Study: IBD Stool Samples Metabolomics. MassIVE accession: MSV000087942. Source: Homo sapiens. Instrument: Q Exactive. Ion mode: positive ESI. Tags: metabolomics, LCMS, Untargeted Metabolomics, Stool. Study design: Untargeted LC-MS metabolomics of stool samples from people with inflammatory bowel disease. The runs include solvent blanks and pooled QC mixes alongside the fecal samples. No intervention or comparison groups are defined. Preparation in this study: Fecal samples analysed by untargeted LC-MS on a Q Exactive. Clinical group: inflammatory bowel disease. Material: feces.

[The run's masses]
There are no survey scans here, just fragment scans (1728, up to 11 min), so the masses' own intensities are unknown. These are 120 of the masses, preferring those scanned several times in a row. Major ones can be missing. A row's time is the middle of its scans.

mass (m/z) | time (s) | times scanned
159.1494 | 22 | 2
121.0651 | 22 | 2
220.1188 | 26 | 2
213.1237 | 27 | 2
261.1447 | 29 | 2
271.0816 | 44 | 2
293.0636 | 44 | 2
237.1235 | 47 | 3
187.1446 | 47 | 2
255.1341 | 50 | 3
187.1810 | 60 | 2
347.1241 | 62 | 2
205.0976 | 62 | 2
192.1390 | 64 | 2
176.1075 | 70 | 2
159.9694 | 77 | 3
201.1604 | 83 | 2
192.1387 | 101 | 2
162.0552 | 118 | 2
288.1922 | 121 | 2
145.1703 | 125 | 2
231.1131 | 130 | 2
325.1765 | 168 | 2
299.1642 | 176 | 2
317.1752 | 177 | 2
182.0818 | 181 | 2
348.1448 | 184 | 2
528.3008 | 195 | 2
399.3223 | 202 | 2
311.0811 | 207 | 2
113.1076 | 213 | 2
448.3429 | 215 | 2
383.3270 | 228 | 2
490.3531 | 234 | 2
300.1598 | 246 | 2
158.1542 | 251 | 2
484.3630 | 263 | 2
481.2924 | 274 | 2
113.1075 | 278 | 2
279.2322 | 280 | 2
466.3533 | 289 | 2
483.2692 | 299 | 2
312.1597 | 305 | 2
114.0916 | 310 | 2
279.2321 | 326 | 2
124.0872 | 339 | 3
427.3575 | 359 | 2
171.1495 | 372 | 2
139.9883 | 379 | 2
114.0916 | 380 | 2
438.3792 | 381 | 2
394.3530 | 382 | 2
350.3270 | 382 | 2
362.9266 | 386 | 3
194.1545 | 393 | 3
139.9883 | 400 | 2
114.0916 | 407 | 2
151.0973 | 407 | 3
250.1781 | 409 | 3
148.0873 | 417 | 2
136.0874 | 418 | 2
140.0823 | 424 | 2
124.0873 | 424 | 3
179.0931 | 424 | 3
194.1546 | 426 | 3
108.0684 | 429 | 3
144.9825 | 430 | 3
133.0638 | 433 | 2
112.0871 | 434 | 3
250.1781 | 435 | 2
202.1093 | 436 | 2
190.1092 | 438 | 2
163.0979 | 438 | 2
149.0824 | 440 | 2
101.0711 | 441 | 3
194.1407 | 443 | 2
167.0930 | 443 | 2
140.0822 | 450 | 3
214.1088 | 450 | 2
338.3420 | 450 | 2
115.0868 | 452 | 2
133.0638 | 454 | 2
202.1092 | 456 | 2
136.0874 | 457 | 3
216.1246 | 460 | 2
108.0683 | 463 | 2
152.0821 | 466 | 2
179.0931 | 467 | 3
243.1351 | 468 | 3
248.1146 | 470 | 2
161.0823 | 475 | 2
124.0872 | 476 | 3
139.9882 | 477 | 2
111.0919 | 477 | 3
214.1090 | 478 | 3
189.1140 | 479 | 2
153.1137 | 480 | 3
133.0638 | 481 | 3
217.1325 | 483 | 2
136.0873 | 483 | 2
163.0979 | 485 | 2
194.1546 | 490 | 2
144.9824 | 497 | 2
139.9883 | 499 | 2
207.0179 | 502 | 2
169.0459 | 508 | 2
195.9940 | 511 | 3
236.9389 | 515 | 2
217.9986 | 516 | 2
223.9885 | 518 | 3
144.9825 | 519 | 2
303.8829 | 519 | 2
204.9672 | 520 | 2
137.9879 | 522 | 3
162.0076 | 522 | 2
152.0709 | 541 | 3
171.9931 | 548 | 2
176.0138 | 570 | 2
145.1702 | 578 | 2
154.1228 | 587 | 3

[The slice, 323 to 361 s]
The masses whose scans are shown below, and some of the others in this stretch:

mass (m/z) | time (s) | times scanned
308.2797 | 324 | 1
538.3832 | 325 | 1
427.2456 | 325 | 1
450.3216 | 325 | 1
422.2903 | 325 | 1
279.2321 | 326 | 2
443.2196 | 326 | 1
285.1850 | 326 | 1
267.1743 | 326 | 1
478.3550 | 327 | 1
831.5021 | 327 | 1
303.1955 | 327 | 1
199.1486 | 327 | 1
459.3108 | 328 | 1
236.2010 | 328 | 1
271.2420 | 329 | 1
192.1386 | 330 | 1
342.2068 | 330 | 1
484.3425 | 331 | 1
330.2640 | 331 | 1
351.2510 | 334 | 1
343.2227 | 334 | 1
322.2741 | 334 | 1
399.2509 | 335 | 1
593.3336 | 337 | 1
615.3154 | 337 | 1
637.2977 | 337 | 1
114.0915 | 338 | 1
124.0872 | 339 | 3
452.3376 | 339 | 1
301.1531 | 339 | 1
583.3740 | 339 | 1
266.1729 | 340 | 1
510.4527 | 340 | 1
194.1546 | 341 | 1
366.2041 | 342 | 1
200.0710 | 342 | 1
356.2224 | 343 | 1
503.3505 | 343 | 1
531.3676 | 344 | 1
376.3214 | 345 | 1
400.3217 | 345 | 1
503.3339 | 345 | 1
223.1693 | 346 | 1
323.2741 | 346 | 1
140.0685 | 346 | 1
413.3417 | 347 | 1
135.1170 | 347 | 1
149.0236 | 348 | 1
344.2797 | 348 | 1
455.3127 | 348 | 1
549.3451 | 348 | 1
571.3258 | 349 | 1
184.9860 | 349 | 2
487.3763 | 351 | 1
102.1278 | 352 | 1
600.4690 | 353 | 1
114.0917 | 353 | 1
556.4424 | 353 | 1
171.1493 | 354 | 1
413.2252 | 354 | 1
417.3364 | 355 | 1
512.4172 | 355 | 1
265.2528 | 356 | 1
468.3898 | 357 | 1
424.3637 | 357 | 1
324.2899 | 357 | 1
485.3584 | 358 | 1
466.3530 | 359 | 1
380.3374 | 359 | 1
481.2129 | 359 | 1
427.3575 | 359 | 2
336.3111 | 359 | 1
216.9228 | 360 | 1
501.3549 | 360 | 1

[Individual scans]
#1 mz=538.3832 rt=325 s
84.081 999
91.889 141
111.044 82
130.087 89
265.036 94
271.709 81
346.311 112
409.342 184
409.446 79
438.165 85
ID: Precursor loses C5H7NO3 to 409.342. Low-mass fragments fit 130.087 C6H12NO2+, 111.044 C6H7O2+, 84.081 C5H10N+. Formula: undetermined. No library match.

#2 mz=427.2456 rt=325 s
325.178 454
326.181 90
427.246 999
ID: [M+Na]+ of lovastatin (C24H36O5); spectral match. CCC(C)C(=O)OC1CC(C)C=C2C=CC(C)C(CCC3CC(O)CC(=O)O3)C21. Belongs to Organoheterocyclic compounds / Lactones.
Peak formulas, by exact mass:
  427.246 C24H36NaO5+ (precursor)
  325.178 C19H26NaO3+

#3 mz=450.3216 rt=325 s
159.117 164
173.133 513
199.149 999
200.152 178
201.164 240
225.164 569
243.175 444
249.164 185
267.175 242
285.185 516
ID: C26H44NO5+; most likely C26H40O5 as [M+NH4]+. No structure assigned. Class: Lactones.
Peak formulas, by exact mass:
  243.175 C17H23O+
  225.164 C17H21+
  201.164 C15H21+
  199.149 C15H19+
  173.133 C13H17+
  159.117 C12H15+
Chance of each structure for C26H40O5 [M+NH4]+:
  CCCC(C)(C)C(=O)OC1CC(C)C=C2C=CC(C)C(CCC3CC(O)CC(=O)O3)C21: 0.17
  CCC(C)(CC)C(=O)OC1CC(C)C=C2C=CC(C)C(CCC3CC(O)CC(=O)O3)C21: 0.14
  not listed: 0.69

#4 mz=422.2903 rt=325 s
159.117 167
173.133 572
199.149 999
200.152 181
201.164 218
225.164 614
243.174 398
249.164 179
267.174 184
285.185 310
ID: Elutes with scan 2, and the two masses fit one molecule, C24H36O5, as [M+Na]+ there and [M+NH4]+ here. [M+NH4]+ of lovastatin (C24H36O5); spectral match. CCC(C)C(=O)OC1CC(C)C=C2C=CC(C)C(CCC3CC(O)CC(=O)O3)C21.
Peak formulas, by exact mass:
  243.174 C17H23O+
  225.164 C17H21+
  201.164 C15H21+
  199.149 C15H19+
  173.133 C13H17+
  159.117 C12H15+

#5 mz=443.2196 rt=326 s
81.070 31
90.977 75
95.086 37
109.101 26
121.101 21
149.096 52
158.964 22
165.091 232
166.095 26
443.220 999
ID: Comes out with scan 2, and the two masses fit one molecule, C24H36O5, as [M+Na]+ there and [M+K]+ here. lovastatin, CCC(C)C(=O)OC1CC(C)C=C2C=CC(C)C(CCC3CC(O)CC(=O)O3)C21 or a close isomer (C24H36O5, [M+K]+). Another ion of the same compound would help confirm this.
Peak formulas, by exact mass:
  443.220 C24H36KO5+ (precursor)
  165.091 C10H13O2+
  149.096 C10H13O+
  121.101 C9H13+
  109.101 C8H13+
  95.086 C7H11+
  81.070 C6H9+

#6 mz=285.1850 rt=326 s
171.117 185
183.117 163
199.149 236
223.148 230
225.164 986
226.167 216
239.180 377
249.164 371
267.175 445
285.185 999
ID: The ion is C19H25O2+.
Peak formulas, by exact mass:
  285.185 C19H25O2+ (precursor)
  267.175 C19H23O+ (H2O lost)
  249.164 C19H21+ (2 H2O lost)
  239.180 C18H23+ (CH2O2 lost)
  225.164 C17H21+ (C2H4O2 lost)
  223.148 C17H19+ (C2H6O2 lost)
  199.149 C15H19+ (C4H6O2 lost)
  183.117 C14H15+
  171.117 C13H15+

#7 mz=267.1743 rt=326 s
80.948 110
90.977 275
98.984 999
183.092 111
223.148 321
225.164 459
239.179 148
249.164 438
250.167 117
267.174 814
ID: Precursor loses H2O to 249.164, CO to 239.179, C2H2O to 225.164. Formula: undetermined. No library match.

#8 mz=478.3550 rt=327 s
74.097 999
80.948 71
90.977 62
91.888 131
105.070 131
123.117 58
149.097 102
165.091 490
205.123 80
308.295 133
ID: Low-mass fragments fit 149.097 C10H13O+, 123.117 C9H15+, 105.070 C8H9+, 74.097 C4H12N+. Ranked ion formulas (unconfirmed): C28H48NO5+, score 0.27. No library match.

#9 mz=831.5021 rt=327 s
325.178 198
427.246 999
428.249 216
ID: Appears at about the same time as scan 2, and together they fit one molecule, C24H36O5, as [M+Na]+ there and [2M+Na]+ here. So this ion is probably C48H72NaO10+.
Peak formulas, by exact mass:
  427.246 C24H36NaO5+
  325.178 C19H26NaO3+

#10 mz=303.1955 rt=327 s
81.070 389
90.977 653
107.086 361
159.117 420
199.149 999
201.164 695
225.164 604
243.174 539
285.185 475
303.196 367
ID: C19H27O3+; most likely C19H26O3 as [M+H]+. No structure assigned.
Peak formulas, by exact mass:
  303.196 C19H27O3+ (precursor)
  285.185 C19H25O2+ (H2O lost)
  243.174 C17H23O+ (C2H4O2 lost)
  225.164 C17H21+ (C2H6O3 lost)
  201.164 C15H21+
  199.149 C15H19+
  159.117 C12H15+
  107.086 C8H11+
  81.070 C6H9+
Chance of each structure:
  CC1C=C2C=CC(C)C(C=CC3CC(O)CC(=O)O3)C2CC1 as [M+H]+ (in silico): 0.11
  Monacolin J, CC1C=C2C=CC(C)C(CCC3CC(O)CC(=O)O3)C2C(O)C1 as [M+H-H2O]+: 0.04
  not listed: 0.85

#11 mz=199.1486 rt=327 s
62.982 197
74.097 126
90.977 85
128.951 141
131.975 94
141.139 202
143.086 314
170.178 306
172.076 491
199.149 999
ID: Ion formula probably C15H19+. This spectrum alone may not be enough to confirm it. Some main peaks are unassigned, so the spectrum may be mixed.

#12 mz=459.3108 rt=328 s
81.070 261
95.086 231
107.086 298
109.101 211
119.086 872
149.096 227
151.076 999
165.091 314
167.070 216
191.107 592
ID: Ion formula probably C28H43O5+. This spectrum alone may not be enough to confirm it.
Peak formulas, by exact mass:
  191.107 C12H15O2+
  167.070 C9H11O3+
  165.091 C10H13O2+
  151.076 C9H11O2+
  149.096 C10H13O+
  119.086 C9H11+
  109.101 C8H13+
  107.086 C8H11+
  95.086 C7H11+
  81.070 C6H9+

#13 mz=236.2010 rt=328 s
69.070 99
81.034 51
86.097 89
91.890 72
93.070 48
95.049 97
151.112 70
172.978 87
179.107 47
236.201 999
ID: Ion formula probably C15H26NO+.
Peak formulas, by exact mass:
  236.201 C15H26NO+ (precursor)
  151.112 C10H15O+ (C5H11N lost)
  95.049 C6H7O+
  93.070 C7H9+
  86.097 C5H12N+
  81.034 C5H5O+
  69.070 C5H9+

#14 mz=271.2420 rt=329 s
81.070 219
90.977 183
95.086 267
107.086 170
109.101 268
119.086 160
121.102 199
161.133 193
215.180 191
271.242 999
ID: The ion is C20H31+.
Peak formulas, by exact mass:
  271.242 C20H31+ (precursor)
  215.180 C16H23+ (C4H8 lost)
  161.133 C12H17+
  121.102 C9H13+
  119.086 C9H11+
  109.101 C8H13+
  107.086 C8H11+
  95.086 C7H11+
  81.070 C6H9+

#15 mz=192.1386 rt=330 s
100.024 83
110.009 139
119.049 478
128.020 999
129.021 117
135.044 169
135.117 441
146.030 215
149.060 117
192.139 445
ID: Ion formula probably C12H18NO+. Some main peaks are unassigned, so the spectrum may be mixed.

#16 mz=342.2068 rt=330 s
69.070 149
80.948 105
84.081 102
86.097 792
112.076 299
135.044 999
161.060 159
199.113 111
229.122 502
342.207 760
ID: [M+H]+ of Pipernonaline (C21H27NO3); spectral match. O=C(C=CCCCCC=Cc1ccc2c(c1)OCO2)N1CCCCC1. Class: Organoheterocyclic compounds / Benzodioxoles.
Peak formulas, by exact mass:
  342.207 C21H28NO3+ (precursor)
  229.122 C15H17O2+
  199.113 C14H15O+
  161.060 C10H9O2+
  135.044 C8H7O2+
  112.076 C6H10NO+
  86.097 C5H12N+
  84.081 C5H10N+ tetrahydropyridinium (piperidine type)
  69.070 C5H9+

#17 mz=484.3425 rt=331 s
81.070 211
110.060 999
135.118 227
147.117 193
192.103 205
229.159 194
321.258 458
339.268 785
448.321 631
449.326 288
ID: Level 3: related to the [M+H]+ ion of Phe-HDCA, CC(CCC(=O)NC(Cc1ccccc1)C(=O)O)C1CCC2C3CC(O)C4CC(O)CCC4(C)C3CCC12C, with -C3H4O (-56.0262 Da). Likely C30H45NO4, observed as [M+H]+. The link is tentative.
Peak formulas, by exact mass:
  448.321 C30H42NO2+ (2 H2O lost)
  339.268 C24H35O+
  321.258 C24H33+
  229.159 C16H21O+
  192.103 C11H14NO2+
  147.117 C11H15+
  135.118 C10H15+
  110.060 C6H8NO+
  81.070 C6H9+

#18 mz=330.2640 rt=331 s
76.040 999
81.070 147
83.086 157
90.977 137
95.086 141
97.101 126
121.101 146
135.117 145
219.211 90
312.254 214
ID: Level 3: C18H35NO4 | [M+H]+ | 3-hydroxyhexadecanoyl glycine or isomer | CCCCCCCCCCCCCC(O)CC(=O)NCC(=O)O The spectrum does not place double bonds or branches.
Peak formulas, by exact mass:
  312.254 C18H34NO3+ (H2O lost)
  219.211 C16H27+
  135.117 C10H15+
  121.101 C9H13+
  97.101 C7H13+
  95.086 C7H11+
  83.086 C6H11+
  81.070 C6H9+
  76.040 C2H6NO2+

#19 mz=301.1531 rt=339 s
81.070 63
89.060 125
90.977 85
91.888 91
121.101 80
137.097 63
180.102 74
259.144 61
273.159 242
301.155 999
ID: Precursor loses CO to 273.159, C2H2O to 259.144. Low-mass fragments fit 137.097 C9H13O+, 121.101 C9H13+, 89.060 C4H9O2+, 81.070 C6H9+. Formula: undetermined. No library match.

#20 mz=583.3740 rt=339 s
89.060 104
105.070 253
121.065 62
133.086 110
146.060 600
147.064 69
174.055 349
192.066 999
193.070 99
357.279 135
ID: C34H51N2O6+; most likely C34H47NO6 as [M+NH4]+. No structure assigned.
Peak formulas, by exact mass:
  357.279 C24H37O2+
  192.066 C10H10NO3+
  174.055 C10H8NO2+
  146.060 C9H8NO+
  121.065 C8H9O+
  105.070 C8H9+
Chance of each structure for C34H47NO6 [M+NH4]+:
  CC(CCC(=O)O)C1CCC2C3C(O)CC4CC(OC(=O)CC5C(=O)Nc6ccccc65)CCC4(C)C3CCC12C (in silico): 0.13
  CC(CCC(=O)O)C1CCC2C3CC(O)C4CC(OC(=O)CC5C(=O)Nc6ccccc65)CCC4(C)C3CCC12C (in silico): 0.07
  not listed: 0.80

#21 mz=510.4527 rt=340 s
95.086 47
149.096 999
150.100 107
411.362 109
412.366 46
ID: Ranked ion formulas (unconfirmed): C31H60NO4+, score 0.87. If C31H60NO4+: fragments: 411.362 C29H47O+, 149.096 C10H13O+, 95.086 C7H11+. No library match.

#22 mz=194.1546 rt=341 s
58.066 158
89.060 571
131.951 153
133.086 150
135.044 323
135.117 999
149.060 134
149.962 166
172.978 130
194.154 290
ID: Ion formula probably C12H20NO+. This spectrum alone may not be enough to confirm it.

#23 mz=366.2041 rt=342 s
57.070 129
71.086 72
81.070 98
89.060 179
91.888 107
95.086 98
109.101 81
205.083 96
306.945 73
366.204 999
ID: Tentatively Piperolein B, O=C(CCCCCCC=Cc1ccc2c(c1)OCO2)N1CCCCC1 (C21H29NO3, [M+Na]+). Class: Benzodioxoles. Another ion of the same compound would help confirm this.
Peak formulas, by exact mass:
  366.204 C21H29NNaO3+ (precursor)
  109.101 C8H13+
  95.086 C7H11+
  81.070 C6H9+
  71.086 C5H11+
  57.070 C4H9+

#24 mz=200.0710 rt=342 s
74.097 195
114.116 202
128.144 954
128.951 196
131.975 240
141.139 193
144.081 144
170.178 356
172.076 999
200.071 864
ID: Ion formula probably C12H10NO2+. This spectrum alone may not be enough to confirm it. Some main peaks are unassigned, so the spectrum may be mixed.

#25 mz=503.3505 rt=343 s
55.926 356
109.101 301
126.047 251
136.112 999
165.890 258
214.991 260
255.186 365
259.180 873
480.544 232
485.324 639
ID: Low-mass fragments fit 136.112 C9H14N+, 109.101 C8H13+. Formula: undetermined. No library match.

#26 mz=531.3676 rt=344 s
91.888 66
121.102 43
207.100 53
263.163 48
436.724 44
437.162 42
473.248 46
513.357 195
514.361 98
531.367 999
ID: Ion formula probably C32H51O6+. This scan alone may not settle the call.

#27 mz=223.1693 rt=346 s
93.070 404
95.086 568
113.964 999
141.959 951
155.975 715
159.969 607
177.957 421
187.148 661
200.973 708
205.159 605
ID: Ion formula probably C14H23O2+. Some main peaks are unassigned, so the spectrum may be mixed.

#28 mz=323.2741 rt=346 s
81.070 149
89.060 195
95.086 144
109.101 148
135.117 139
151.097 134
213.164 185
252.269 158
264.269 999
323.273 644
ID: Ion formula probably C24H35+. Another ion of the same compound would help confirm this.

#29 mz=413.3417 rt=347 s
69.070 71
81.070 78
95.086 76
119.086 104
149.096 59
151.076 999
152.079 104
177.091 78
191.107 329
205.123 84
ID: Tentatively CC(C)=CCCC(C)CCCC(C)=CCCC1(C)CCc2cc(O)c(C)c(C)c2O1 or a related isomer (C28H44O2, [M+H]+). Class: Prenol lipids.
Peak formulas, by exact mass:
  205.123 C13H17O2+
  191.107 C12H15O2+
  177.091 C11H13O2+
  151.076 C9H11O2+
  149.096 C10H13O+
  119.086 C9H11+
  95.086 C7H11+
  81.070 C6H9+
  69.070 C5H9+
Chance of each structure for C28H44O2 [M+H]+:
  CC(C)=CCCC(C)CCCC(C)=CCCC1(C)CCc2cc(O)c(C)c(C)c2O1: 0.31
  CC(=CCCC1(C)CCc2c(C)c(O)cc(C)c2O1)CCC=C(C)CCCC(C)C: 0.18
  C=CC(C(C)CCC=C(C)CCCC(C)C)C1(C)CCc2c(C)c(O)cc(C)c2O1: 0.04
  not listed: 0.47

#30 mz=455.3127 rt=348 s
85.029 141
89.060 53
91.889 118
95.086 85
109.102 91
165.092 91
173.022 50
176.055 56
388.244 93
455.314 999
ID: Ion formula probably C27H44NaO4+. Another ion of the same compound would help confirm this.
Peak formulas, by exact mass:
  455.314 C27H44NaO4+ (precursor)
  173.022 C8H6NaO3+
  165.092 C10H13O2+
  109.102 C8H13+
  95.086 C7H11+
  85.029 C4H5O2+

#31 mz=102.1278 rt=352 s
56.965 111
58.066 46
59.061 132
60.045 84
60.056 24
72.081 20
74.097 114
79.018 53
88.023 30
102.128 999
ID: C6H16N+; most likely C6H15N as [M+H]+. No structure assigned.

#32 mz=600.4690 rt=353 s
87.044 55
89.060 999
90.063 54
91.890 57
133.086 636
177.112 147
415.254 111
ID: [M+NH4]+ of C30H62O10; probably Polidocanol, CCCCCCCCCCCCOCCOCCOCCOCCOCCOCCOCCOCCOCCO or a near isomer. Class: Organooxygen compounds.
Peak formulas, by exact mass:
  415.254 C18H39O10+
  177.112 C8H17O4+
  133.086 C6H13O3+
  89.060 C4H9O2+
  87.044 C4H7O2+

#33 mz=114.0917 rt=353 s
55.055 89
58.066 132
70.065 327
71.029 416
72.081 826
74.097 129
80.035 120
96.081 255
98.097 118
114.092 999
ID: C6H12NO+; most likely C6H11NO as [M+H]+. No structure assigned.
Peak formulas, by exact mass:
  114.092 C6H12NO+ (precursor)
  96.081 C6H10N+ (H2O lost)
  72.081 C4H10N+ (C2H2O lost)
  70.065 C4H8N+ (C2H4O lost)
  58.066 C3H8N+ (C3H4O lost)
  55.055 C4H7+ (C2H5NO lost)
Chance of each structure for C6H11NO [M+H]+:
  3-iminohexan-2-one, CCCC(=N)C(C)=O: 0.08
  2-Acetylpyrrolidine, CC(=O)C1CCCN1: 0.05
  5-iminohexan-2-one, CC(=N)CCC(C)=O: 0.03
  not listed: 0.84

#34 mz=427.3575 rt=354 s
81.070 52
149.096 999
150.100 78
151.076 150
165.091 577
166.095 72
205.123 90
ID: C29H47O2+; most likely C29H46O2 as [M+H]+. No structure assigned. Class: Prenol lipids.
Peak formulas, by exact mass:
  205.123 C13H17O2+
  165.091 C10H13O2+
  151.076 C9H11O2+
  149.096 C10H13O+
  81.070 C6H9+
Chance of each structure for C29H46O2 [M+H]+:
  CC(C)=CCCC(C)=CCCC(C)CCCC1(C)CCc2c(C)c(O)c(C)c(C)c2O1: 0.43
  CC(C)=CCCC(C)=CCCC(C)=CCCC(C)CCc1c(C)c(O)c(C)c(C)c1O: 0.11
  not listed: 0.46

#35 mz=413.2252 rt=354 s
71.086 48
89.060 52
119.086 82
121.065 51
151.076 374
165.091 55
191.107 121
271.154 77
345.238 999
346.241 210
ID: Low-mass fragments fit 121.065 C8H9O+, 119.086 C9H11+, 89.060 C4H9O2+. Formula: undetermined. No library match.

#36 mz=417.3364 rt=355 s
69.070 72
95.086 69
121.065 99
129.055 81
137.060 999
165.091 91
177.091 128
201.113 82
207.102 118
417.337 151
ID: Ion formula probably C27H45O3+.
Peak formulas, by exact mass:
  417.337 C27H45O3+ (precursor)
  207.102 C12H15O3+
  177.091 C11H13O2+
  165.091 C10H13O2+
  137.060 C8H9O2+
  129.055 C6H9O3+
  121.065 C8H9O+
  95.086 C7H11+
  69.070 C5H9+

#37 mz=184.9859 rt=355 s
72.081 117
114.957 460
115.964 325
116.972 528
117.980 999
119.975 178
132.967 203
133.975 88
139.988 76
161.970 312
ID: Likely inorganic or metal-containing ion. This scan alone may not settle the call.

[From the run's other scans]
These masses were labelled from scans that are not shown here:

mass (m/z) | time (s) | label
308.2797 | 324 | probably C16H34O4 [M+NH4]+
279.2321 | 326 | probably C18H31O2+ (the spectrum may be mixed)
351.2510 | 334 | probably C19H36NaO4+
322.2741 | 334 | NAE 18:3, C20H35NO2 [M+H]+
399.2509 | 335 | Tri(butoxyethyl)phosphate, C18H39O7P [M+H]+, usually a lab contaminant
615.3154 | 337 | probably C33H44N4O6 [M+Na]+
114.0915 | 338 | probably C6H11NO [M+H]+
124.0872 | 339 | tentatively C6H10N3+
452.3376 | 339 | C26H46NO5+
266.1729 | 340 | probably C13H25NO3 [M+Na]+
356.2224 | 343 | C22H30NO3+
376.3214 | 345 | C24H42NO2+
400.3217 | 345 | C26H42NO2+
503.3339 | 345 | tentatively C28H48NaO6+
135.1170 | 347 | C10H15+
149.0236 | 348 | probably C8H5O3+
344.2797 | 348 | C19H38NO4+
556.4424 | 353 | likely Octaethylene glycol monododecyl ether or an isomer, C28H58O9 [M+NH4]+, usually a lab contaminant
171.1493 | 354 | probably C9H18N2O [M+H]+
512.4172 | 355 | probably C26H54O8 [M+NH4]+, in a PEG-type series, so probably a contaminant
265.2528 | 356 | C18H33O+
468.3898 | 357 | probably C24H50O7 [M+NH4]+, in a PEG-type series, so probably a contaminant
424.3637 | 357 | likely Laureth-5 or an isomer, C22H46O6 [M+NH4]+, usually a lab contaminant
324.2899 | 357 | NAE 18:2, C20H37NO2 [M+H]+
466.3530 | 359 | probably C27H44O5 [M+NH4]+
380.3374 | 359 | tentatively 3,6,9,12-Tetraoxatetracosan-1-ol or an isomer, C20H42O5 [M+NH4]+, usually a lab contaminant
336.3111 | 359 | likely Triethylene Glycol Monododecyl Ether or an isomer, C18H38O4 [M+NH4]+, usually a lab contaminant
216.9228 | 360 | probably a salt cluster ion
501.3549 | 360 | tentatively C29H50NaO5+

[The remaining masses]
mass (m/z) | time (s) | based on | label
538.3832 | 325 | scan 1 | not assigned
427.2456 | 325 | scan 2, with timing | probably [M+Na]+ of the molecule that gives 422.2903 (putatively lovastatin)
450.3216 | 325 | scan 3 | probably C26H40O5 [M+NH4]+
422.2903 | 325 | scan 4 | putatively lovastatin, C24H36O5 [M+NH4]+
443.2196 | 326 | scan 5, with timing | probably [M+K]+ of the molecule that gives 422.2903 (putatively lovastatin)
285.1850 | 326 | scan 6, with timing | probably [M+H-H2O]+ of the molecule that gives 303.1955 (C19H26O3)
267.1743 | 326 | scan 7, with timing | probably [M+H-2H2O]+ of the molecule that gives 303.1955 (C19H26O3)
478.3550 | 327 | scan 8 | not assigned
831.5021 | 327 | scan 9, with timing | probably [2M+Na]+ of the molecule that gives 422.2903 (putatively lovastatin)
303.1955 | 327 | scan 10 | probably C19H26O3 [M+H]+
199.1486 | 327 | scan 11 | tentatively C15H19+ (the spectrum may be mixed)
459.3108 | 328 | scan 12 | tentatively C28H43O5+
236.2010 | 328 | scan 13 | tentatively C15H26NO+
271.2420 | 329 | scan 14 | C20H31+
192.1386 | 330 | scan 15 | tentatively C12H18NO+ (the spectrum may be mixed)
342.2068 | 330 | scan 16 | putatively Pipernonaline, C21H27NO3 [M+H]+
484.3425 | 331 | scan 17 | probably C30H45NO4 [M+H]+
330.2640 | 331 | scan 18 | tentatively 3-hydroxyhexadecanoyl glycine or an isomer, C18H35NO4 [M+H]+
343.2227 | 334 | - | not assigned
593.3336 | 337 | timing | probably [M+H]+ of the molecule that gives 615.3154 (C33H44N4O6)
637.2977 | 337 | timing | probably [M+2Na-H]+ of the molecule that gives 615.3154 (C33H44N4O6)
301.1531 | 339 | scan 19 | not assigned
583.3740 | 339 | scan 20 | probably C34H47NO6 [M+NH4]+
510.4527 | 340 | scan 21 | not assigned
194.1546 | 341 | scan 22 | tentatively C12H20NO+
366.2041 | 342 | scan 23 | tentatively Piperolein B, C21H29NO3 [M+Na]+
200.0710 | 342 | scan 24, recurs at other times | tentatively C12H10NO2+ (the spectrum may be mixed) (perhaps background, or a peak's tail)
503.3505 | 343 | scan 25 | not assigned
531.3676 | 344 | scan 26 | tentatively C32H51O6+
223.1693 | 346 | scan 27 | tentatively C14H23O2+ (the spectrum may be mixed)
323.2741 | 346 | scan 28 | tentatively C24H35+
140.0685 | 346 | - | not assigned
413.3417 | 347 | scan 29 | tentatively CC(C)=CCCC(C)CCCC(C)=CCCC1(C)CCc2cc(O)c(C)c(C)c2O1 or an isomer, C28H44O2 [M+H]+
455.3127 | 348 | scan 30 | tentatively C27H44NaO4+
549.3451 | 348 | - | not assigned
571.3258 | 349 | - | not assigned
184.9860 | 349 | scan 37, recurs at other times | probably an inorganic or metal-containing ion (perhaps background, or a peak's tail)
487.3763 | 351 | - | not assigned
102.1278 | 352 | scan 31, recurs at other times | probably C6H15N [M+H]+ (perhaps background, or a peak's tail)
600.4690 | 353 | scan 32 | likely Polidocanol or an isomer, C30H62O10 [M+NH4]+, usually a lab contaminant
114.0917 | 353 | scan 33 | probably C6H11NO [M+H]+
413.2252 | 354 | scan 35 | not assigned
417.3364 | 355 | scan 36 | tentatively C27H45O3+
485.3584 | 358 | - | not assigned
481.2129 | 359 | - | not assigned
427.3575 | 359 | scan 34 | probably C29H46O2 [M+H]+

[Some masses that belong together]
- At 325 s, 4 masses probably come from one molecule, putatively lovastatin (C24H36O5): 422.2903 [M+NH4]+, 427.2456 [M+Na]+, 443.2196 [M+K]+ and 831.5021 [2M+Na]+.
- At 327 s, 3 masses probably come from one molecule, C19H26O3: 303.1955 [M+H]+, 285.1850 [M+H-H2O]+ and 267.1743 [M+H-2H2O]+.
- At 337 s, 3 masses probably come from one molecule, C33H44N4O6: 615.3154 [M+Na]+, 593.3336 [M+H]+ and 637.2977 [M+2Na-H]+.